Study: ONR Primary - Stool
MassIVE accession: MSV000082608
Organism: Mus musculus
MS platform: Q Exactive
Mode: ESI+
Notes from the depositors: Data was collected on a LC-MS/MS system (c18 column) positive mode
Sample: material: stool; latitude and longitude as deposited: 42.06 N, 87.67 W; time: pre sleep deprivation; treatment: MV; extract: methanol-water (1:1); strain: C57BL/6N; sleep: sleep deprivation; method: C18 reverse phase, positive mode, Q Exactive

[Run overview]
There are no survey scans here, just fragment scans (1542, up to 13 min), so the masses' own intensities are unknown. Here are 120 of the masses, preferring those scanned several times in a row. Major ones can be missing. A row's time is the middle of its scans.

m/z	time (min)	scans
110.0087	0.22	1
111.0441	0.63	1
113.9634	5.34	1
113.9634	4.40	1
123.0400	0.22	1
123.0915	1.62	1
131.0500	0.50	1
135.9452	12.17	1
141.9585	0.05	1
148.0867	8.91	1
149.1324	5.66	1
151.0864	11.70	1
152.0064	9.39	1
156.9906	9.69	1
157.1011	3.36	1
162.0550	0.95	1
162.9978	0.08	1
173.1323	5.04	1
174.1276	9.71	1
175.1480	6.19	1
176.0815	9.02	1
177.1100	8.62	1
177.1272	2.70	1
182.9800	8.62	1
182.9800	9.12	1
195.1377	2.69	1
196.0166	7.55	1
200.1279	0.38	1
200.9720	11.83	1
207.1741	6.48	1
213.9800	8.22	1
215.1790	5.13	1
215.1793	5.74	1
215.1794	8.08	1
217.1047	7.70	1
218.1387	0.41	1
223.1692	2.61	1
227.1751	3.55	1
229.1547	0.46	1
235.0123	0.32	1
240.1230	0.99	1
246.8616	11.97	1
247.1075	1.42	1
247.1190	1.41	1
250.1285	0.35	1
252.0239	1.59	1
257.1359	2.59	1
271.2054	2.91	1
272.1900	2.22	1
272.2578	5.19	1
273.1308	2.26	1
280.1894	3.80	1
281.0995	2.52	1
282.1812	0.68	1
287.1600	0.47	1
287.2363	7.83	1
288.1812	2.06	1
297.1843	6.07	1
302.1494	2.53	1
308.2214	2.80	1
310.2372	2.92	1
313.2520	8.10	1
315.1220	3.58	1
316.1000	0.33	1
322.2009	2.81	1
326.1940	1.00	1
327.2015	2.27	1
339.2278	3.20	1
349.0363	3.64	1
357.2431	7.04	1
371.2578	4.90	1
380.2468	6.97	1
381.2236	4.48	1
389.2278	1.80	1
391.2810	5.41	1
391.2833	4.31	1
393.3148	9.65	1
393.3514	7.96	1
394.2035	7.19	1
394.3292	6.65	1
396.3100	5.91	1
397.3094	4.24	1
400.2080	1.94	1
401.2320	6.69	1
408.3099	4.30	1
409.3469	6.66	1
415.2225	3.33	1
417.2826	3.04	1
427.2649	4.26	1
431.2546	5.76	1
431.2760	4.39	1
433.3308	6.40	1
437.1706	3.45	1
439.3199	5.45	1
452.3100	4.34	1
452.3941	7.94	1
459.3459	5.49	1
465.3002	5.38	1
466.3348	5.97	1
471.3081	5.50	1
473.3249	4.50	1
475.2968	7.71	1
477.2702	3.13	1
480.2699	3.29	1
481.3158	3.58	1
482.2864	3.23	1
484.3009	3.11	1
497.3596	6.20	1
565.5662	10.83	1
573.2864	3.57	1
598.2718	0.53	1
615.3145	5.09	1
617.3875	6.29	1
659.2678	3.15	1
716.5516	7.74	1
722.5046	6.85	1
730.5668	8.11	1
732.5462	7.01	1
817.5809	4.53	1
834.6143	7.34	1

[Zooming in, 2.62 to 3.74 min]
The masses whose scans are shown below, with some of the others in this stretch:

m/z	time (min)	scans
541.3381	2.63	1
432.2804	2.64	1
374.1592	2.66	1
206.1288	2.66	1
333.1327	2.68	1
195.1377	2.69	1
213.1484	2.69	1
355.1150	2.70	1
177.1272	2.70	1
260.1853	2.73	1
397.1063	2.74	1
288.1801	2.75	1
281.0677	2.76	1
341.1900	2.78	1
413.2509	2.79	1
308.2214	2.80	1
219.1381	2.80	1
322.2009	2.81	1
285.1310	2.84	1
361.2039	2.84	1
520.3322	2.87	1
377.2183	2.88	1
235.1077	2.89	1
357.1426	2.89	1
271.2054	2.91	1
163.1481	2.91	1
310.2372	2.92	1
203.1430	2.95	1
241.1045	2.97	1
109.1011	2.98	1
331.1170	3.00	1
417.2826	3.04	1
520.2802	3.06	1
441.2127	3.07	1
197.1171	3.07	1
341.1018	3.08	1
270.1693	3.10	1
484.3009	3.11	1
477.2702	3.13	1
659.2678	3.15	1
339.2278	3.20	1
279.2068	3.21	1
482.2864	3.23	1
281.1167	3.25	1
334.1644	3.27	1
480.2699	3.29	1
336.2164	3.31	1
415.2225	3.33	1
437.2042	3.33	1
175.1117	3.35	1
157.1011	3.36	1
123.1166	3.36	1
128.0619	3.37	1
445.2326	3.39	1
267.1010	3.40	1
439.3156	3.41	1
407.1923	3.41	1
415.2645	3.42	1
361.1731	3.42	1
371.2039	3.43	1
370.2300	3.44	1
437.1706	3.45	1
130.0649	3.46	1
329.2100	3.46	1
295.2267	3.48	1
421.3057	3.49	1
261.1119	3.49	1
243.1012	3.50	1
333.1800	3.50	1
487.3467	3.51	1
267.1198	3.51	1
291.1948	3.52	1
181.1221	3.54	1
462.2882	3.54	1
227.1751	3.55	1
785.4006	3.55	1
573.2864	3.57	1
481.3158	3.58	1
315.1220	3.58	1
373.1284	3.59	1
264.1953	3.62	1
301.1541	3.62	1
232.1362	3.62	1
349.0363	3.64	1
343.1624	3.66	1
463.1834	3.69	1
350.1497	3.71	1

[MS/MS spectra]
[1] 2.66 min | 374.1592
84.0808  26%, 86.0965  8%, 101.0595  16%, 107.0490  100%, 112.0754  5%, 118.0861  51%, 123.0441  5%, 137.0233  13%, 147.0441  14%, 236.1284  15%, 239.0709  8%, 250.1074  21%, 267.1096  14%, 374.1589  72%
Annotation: Ion formula probably C20H24NO6+. Estimated probability 0.68.

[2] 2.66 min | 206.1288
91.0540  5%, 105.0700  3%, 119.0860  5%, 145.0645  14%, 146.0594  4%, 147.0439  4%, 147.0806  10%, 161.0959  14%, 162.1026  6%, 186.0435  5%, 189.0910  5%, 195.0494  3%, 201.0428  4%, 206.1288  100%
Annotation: Fragments: 162.1026 C9H12N3+, 147.0806 C10H11O+, 146.0594 C9H8NO+, 145.0645 C10H9O+, 119.0860 C9H11+, 91.0540 C7H7+. Ion formula probably C11H16N3O+. Estimated probability 0.60.

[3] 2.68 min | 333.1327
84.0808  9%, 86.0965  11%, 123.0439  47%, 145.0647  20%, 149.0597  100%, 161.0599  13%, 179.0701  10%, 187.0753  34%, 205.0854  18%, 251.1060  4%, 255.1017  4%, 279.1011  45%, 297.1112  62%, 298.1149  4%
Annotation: Mass differences fit 2 H2O to 297.1112, 3 H2O to 279.1011, C6H10O4 to 187.0753. Fragments with one fitting formula: 123.0439 C7H7O2+, 86.0965 C5H12N+, 84.0808 C5H10N+. No formula scored well. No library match.

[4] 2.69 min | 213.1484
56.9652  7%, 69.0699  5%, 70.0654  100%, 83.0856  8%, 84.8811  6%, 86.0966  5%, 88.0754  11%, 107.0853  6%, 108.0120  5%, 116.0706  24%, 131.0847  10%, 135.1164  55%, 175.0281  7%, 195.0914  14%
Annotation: Fragments with one fitting formula: 135.1164 C10H15+, 107.0853 C8H11+, 83.0856 C6H11+, 69.0699 C5H9+. No formula scored well. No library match.

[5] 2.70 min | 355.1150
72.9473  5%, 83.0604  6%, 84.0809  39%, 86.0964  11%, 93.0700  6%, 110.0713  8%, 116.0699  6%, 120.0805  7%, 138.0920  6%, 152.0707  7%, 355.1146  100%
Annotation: Fragments with one fitting formula: 152.0707 C8H10NO2+, 120.0805 C8H10N+, 110.0713 C5H8N3+, 86.0964 C5H12N+, 84.0809 C5H10N+. Often a marker: 120.0805 (phenylalanine immonium), 110.0713 (histidine immonium), 86.0964 (leucine or isoleucine immonium); isomers are possible. Ranked ion formulas (unconfirmed): C16H15N6O4+ 0.09. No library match.

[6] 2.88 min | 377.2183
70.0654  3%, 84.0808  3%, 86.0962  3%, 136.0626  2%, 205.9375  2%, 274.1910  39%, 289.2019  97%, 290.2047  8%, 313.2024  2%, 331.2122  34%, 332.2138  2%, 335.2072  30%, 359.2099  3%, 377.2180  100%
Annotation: Ion C19H29N4O4+; neutral C19H28N4O4, RDBE 8; structure open.

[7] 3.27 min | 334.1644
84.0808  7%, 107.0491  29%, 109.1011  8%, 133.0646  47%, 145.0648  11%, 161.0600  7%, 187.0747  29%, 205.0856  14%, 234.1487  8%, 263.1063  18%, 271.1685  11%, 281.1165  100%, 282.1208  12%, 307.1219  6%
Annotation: Likely formula C18H20O5 ([M+NH4]+, ion C18H24NO5+). Estimated probability 0.95.

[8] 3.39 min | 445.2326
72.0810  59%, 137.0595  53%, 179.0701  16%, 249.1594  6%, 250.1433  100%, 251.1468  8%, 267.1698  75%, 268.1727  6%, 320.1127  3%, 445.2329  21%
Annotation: Fragments: 267.1698 C14H23N2O3+, 250.1433 C14H20NO3+. Tentatively JBIR-94, COc1cc(CCC(=O)NCCCCNC(=O)CCc2ccc(O)c(OC)c2)ccc1O (C24H32N2O6, [M+H]+). Estimated probability 0.70.
Possible structures for C24H32N2O6 [M+H]+ (probability): JBIR-94, COc1cc(CCC(=O)NCCCCNC(=O)CCc2ccc(O)c(OC)c2)ccc1O (70%) | other (30%)

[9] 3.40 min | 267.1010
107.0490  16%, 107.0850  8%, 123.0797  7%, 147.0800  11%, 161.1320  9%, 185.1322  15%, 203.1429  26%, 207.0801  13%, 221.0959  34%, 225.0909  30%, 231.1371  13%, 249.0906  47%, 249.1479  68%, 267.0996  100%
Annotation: Mass differences fit H2O to 249.0906, C2H2O to 225.0909, CH2O2 to 221.0959, C2H4O2 to 207.0801. Fragments with one fitting formula: 107.0490 C7H7O+. No formula scored well. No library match.

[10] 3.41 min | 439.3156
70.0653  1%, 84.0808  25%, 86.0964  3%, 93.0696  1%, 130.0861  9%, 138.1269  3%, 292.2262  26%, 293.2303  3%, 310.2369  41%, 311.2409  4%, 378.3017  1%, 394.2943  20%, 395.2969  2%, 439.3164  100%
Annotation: Mass differences fit CH3NO to 394.2943. Ion formula probably C24H43N2O5+. This scan alone may not settle the call. Estimated probability 0.73.

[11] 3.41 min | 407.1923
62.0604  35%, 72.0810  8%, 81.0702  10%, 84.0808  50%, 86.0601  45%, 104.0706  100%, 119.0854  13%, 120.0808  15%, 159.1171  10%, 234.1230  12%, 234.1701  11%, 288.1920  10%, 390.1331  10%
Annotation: Likely formula C22H28N2O4 ([M+Na]+, ion C22H28N2NaO4+). Another ion of the same compound would help confirm this. Estimated probability 0.71.

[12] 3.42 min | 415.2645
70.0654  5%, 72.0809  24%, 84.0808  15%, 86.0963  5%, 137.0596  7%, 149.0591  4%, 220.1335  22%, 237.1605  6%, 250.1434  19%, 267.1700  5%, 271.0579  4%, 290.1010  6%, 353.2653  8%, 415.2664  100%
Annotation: Fragments with one fitting formula: 86.0963 C5H12N+, 84.0808 C5H10N+, 72.0809 C4H10N+, 70.0654 C4H8N+. Often a marker: 86.0963 (leucine or isoleucine immonium), 84.0808 (lysine or pipecolate immonium), 70.0654 (proline immonium); isomers are possible. No formula scored well. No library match.

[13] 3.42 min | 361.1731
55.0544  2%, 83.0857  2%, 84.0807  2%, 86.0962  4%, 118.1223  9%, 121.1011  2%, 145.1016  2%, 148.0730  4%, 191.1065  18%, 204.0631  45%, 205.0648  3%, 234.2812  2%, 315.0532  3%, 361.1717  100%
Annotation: Fragments with one fitting formula: 118.1223 C6H16NO+, 86.0962 C5H12N+, 84.0807 C5H10N+. Ranked ion formulas (unconfirmed): C17H26N2NaO5+ 0.14. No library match.

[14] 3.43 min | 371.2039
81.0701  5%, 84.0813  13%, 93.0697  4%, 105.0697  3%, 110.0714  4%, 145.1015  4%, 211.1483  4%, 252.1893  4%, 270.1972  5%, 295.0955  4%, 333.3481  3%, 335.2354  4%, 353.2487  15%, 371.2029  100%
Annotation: Fragments with one fitting formula: 145.1015 C11H13+, 110.0714 C5H8N3+, 93.0697 C7H9+, 84.0813 C5H10N+, 81.0701 C6H9+. Often a marker: 110.0714 (histidine immonium), 84.0813 (lysine or pipecolate immonium); isomers are possible. No formula scored well. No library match.

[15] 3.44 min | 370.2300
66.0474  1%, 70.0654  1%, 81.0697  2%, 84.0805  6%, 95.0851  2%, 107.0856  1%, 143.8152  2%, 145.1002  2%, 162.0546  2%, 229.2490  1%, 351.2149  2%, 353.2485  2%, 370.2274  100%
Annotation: Fragments with one fitting formula: 107.0856 C8H11+, 95.0851 C7H11+, 84.0805 C5H10N+, 81.0697 C6H9+, 70.0654 C4H8N+. Often a marker: 84.0805 (lysine or pipecolate immonium), 70.0654 (proline immonium); isomers are possible. No formula scored well. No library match.

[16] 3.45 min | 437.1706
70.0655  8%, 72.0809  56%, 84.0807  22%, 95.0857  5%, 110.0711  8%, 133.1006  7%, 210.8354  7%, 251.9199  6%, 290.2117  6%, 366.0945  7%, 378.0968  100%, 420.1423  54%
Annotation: Mass differences fit C3H9N to 378.0968. Fragments: 420.1423 C24H22NO6+, 378.0968 C21H16NO6+, 84.0807 C5H10N+, 72.0809 C4H10N+. Ion formula probably C24H25N2O6+. Estimated probability 0.82.

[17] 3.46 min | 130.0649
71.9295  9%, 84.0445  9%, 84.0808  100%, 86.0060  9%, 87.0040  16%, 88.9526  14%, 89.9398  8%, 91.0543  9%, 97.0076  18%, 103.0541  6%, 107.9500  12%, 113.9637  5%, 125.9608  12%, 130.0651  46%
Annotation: Composition C9H8N+; not identified further. Another ion of the same compound would help confirm this. Much of the strong signal is not assigned to this ion.

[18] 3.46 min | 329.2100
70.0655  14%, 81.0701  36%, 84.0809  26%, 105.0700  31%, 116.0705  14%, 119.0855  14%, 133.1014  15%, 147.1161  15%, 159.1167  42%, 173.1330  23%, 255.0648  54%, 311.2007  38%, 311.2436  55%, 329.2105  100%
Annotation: Mass differences fit H2O to 311.2007. Fragments with one fitting formula: 173.1330 C13H17+, 159.1167 C12H15+, 105.0700 C8H9+, 84.0809 C5H10N+, 81.0701 C6H9+. Often a marker: 84.0809 (lysine or pipecolate immonium); isomers are possible. No formula scored well. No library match.

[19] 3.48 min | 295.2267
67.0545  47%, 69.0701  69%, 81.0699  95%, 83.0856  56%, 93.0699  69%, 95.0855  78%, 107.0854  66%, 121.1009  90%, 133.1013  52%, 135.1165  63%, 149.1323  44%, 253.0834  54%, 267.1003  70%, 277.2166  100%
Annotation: Mass differences fit H2O to 277.2166. Fragments with one fitting formula: 121.1009 C9H13+, 95.0855 C7H11+, 93.0699 C7H9+, 81.0699 C6H9+, 69.0701 C5H9+. No formula scored well. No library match.

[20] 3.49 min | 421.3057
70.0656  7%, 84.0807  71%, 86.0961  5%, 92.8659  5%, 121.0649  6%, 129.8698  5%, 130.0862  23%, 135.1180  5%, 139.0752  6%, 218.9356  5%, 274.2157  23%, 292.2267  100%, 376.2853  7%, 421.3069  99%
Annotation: Ion formula probably C24H41N2O4+. Estimated probability 0.73.

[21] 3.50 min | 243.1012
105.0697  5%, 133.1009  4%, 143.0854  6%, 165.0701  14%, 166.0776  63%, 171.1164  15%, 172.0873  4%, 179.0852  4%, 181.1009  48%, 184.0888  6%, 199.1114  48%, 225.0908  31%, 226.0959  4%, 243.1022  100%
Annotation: Fragments: 225.0908 C15H13O2+, 199.1114 C14H15O+, 181.1009 C14H13+, 171.1164 C13H15+. Composition C15H15O3+; not identified further. Estimated probability 1.00. Likely class: Benzene and substituted derivatives.

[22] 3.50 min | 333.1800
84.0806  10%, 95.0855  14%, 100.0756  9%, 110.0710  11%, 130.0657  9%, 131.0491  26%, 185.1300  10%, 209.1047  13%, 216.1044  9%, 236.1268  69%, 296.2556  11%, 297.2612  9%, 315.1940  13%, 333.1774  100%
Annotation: Fragments with one fitting formula: 130.0657 C9H8N+, 110.0710 C5H8N3+, 100.0756 C5H10NO+, 95.0855 C7H11+, 84.0806 C5H10N+. Often a marker: 110.0710 (histidine immonium); isomers are possible. No formula scored well. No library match.

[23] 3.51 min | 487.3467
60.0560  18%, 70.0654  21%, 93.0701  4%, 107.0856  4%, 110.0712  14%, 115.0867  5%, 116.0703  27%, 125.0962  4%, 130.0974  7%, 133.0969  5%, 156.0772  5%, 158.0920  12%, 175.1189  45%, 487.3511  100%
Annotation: Fragments with one fitting formula: 158.0920 C6H12N3O2+, 130.0974 C5H12N3O+, 116.0703 C5H10NO2+, 110.0712 C5H8N3+, 70.0654 C4H8N+. Often a marker: 110.0712 (histidine immonium), 70.0654 (proline immonium); isomers are possible. No formula scored well. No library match.

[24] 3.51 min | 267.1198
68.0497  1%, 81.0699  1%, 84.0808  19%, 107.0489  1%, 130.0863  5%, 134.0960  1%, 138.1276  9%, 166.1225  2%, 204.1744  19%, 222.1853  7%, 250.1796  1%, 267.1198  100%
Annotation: Fragments with one fitting formula: 130.0863 C6H12NO2+, 84.0808 C5H10N+. Often a marker: 84.0808 (lysine or pipecolate immonium); isomers are possible. No formula scored well. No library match.

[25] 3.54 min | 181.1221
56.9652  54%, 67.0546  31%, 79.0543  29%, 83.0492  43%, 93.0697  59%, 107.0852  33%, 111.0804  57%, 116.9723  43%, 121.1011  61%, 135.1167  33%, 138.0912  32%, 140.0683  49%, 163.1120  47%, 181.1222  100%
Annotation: Mass differences fit H2O to 163.1120, CH2O2 to 135.1167, C2H4O2 to 121.1011. Fragments with one fitting formula: 163.1120 C11H15O+, 121.1011 C9H13+, 111.0804 C7H11O+, 93.0697 C7H9+, 83.0492 C5H7O+. No formula scored well. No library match.

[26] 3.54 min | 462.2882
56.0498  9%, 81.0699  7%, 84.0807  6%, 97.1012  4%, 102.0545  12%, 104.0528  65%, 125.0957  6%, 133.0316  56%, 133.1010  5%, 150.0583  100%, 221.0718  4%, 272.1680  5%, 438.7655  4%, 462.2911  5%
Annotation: Ion formula probably C23H44NO6S+. Estimated probability 0.72.

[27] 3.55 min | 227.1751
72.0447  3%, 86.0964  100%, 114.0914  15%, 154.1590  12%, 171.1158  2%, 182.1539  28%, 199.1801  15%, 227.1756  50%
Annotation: Fragments: 199.1801 C11H23N2O+, 182.1539 C11H20NO+, 154.1590 C10H20N+, 114.0914 C6H12NO+, 86.0964 C5H12N+. Composition C12H23N2O2+; not identified further. Estimated probability 1.00.

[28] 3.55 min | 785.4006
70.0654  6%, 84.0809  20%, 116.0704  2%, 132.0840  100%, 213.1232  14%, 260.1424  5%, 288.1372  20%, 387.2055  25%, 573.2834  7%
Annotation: Likely formula C38H56N8O8S ([M+H]+, ion C38H57N8O8S+). Estimated probability 0.78.
Possible structures for C38H56N8O8S [M+H]+ (probability): CSCCC(C(=O)NC(CCC(N)=O)C(=O)NC(C(=O)NC(Cc1c[nH]c2ccccc12)C(=O)N1CCCC1C(=O)N1CCCC1C(=O)O)C(C)C)N(C)C (in silico) (10%) | other (90%)

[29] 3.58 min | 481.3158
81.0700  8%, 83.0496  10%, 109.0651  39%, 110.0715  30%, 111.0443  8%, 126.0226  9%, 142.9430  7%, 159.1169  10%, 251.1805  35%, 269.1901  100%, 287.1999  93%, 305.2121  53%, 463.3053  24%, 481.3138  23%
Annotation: Mass differences fit H2O to 463.3053. Likely formula C27H44O7 ([M+H]+, ion C27H45O7+). This scan alone may not settle the call. Estimated probability 0.83.

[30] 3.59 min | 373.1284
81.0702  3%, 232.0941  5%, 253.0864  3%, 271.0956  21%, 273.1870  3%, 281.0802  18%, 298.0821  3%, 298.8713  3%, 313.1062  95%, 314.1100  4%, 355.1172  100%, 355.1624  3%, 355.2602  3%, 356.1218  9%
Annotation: Likely formula C20H20O7 ([M+H]+, ion C20H21O7+). Estimated probability 0.87.

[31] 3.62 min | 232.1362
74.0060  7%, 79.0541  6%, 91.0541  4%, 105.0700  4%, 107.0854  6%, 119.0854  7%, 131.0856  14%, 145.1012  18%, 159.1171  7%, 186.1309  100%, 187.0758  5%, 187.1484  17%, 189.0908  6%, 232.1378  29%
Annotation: Ion formula probably C11H22NO2S+. Estimated probability 0.66.
Possible structures for C11H21NO2S [M+H]+ (probability): 2-heptyl-1,3-thiazolidine-4-carboxylic acid, CCCCCCCC1NC(C(=O)O)CS1 (15%) | other (85%)

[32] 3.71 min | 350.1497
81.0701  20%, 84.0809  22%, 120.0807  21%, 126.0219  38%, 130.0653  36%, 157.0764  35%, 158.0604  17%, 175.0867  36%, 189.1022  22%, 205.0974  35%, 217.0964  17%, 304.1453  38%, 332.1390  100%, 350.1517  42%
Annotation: Mass differences fit H2O to 332.1390, CH2O2 to 304.1453. Likely O=C1NC(Cc2ccccc2)C(=O)N2C1CC1(O)c3ccccc3NC21 or a close isomer (C20H19N3O3, [M+H]+). Estimated probability 0.72.

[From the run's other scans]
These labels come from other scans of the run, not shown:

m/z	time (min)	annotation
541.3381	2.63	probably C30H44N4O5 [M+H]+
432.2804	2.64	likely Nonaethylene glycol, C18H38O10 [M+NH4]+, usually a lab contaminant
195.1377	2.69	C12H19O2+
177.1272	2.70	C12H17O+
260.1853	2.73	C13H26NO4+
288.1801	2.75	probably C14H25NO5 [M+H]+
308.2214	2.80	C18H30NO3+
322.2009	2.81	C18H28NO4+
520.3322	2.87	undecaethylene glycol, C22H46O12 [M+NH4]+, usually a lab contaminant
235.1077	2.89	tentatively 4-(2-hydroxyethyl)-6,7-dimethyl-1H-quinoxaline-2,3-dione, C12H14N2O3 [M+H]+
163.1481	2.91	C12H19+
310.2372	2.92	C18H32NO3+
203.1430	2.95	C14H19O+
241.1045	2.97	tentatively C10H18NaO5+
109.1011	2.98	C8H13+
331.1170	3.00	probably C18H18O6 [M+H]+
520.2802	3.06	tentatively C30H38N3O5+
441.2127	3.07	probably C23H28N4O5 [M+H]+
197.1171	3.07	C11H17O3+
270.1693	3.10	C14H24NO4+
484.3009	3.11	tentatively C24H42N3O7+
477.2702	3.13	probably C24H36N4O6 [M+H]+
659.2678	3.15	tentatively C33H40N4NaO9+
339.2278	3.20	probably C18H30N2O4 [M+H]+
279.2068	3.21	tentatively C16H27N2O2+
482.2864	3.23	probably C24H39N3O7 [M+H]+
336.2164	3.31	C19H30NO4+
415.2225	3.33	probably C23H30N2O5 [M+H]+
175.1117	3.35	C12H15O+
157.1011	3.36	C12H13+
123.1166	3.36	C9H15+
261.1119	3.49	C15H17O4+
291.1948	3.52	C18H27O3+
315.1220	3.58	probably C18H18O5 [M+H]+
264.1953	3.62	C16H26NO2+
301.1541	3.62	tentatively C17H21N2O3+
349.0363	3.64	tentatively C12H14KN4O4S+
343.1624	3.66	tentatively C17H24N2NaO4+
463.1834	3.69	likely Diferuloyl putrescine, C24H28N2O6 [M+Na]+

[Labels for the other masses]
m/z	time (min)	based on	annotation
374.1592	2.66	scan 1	tentatively C20H24NO6+
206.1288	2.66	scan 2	tentatively C11H16N3O+
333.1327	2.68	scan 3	unknown
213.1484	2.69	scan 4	unknown
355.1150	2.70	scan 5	unknown
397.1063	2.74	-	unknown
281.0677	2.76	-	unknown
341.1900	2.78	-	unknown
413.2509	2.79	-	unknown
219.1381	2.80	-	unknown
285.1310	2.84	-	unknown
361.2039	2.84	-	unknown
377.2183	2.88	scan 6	C19H29N4O4+
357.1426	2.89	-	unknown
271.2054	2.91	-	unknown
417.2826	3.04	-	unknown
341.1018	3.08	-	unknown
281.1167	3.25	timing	probably [M+H-2H2O]+ of the molecule that gives 334.1644 (C18H20O5)
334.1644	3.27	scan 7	probably C18H20O5 [M+NH4]+
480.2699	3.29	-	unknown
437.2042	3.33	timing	probably [M+Na]+ of the molecule that gives 415.2225 (C23H30N2O5)
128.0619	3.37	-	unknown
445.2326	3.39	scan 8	tentatively JBIR-94, C24H32N2O6 [M+H]+
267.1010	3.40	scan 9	unknown
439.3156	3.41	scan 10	tentatively C24H43N2O5+
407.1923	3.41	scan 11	probably C22H28N2O4 [M+Na]+
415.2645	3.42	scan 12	unknown
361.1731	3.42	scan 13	unknown
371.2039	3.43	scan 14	unknown
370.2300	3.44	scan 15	unknown
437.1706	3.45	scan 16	tentatively C24H25N2O6+
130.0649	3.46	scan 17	probably C9H8N+ (the spectrum may be mixed)
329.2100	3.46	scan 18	unknown
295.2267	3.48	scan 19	unknown
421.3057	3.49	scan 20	tentatively C24H41N2O4+
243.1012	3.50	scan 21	C15H15O3+
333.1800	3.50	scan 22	unknown
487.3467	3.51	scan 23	unknown
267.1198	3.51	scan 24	unknown
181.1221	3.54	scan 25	unknown
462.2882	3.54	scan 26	tentatively C23H44NO6S+
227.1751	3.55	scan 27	C12H23N2O2+
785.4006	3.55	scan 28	probably C38H56N8O8S [M+H]+
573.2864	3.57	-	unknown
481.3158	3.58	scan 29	probably C27H44O7 [M+H]+
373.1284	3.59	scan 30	probably C20H20O7 [M+H]+
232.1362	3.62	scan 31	tentatively C11H22NO2S+
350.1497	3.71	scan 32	likely O=C1NC(Cc2ccccc2)C(=O)N2C1CC1(O)c3ccccc3NC21 or an isomer, C20H19N3O3 [M+H]+

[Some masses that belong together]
- At 3.27 min, 2 masses probably come from one molecule, C18H20O5: 334.1644 [M+NH4]+ and 281.1167 [M+H-2H2O]+.
- At 3.33 min, 2 masses probably come from one molecule, C23H30N2O5: 415.2225 [M+H]+ and 437.2042 [M+Na]+.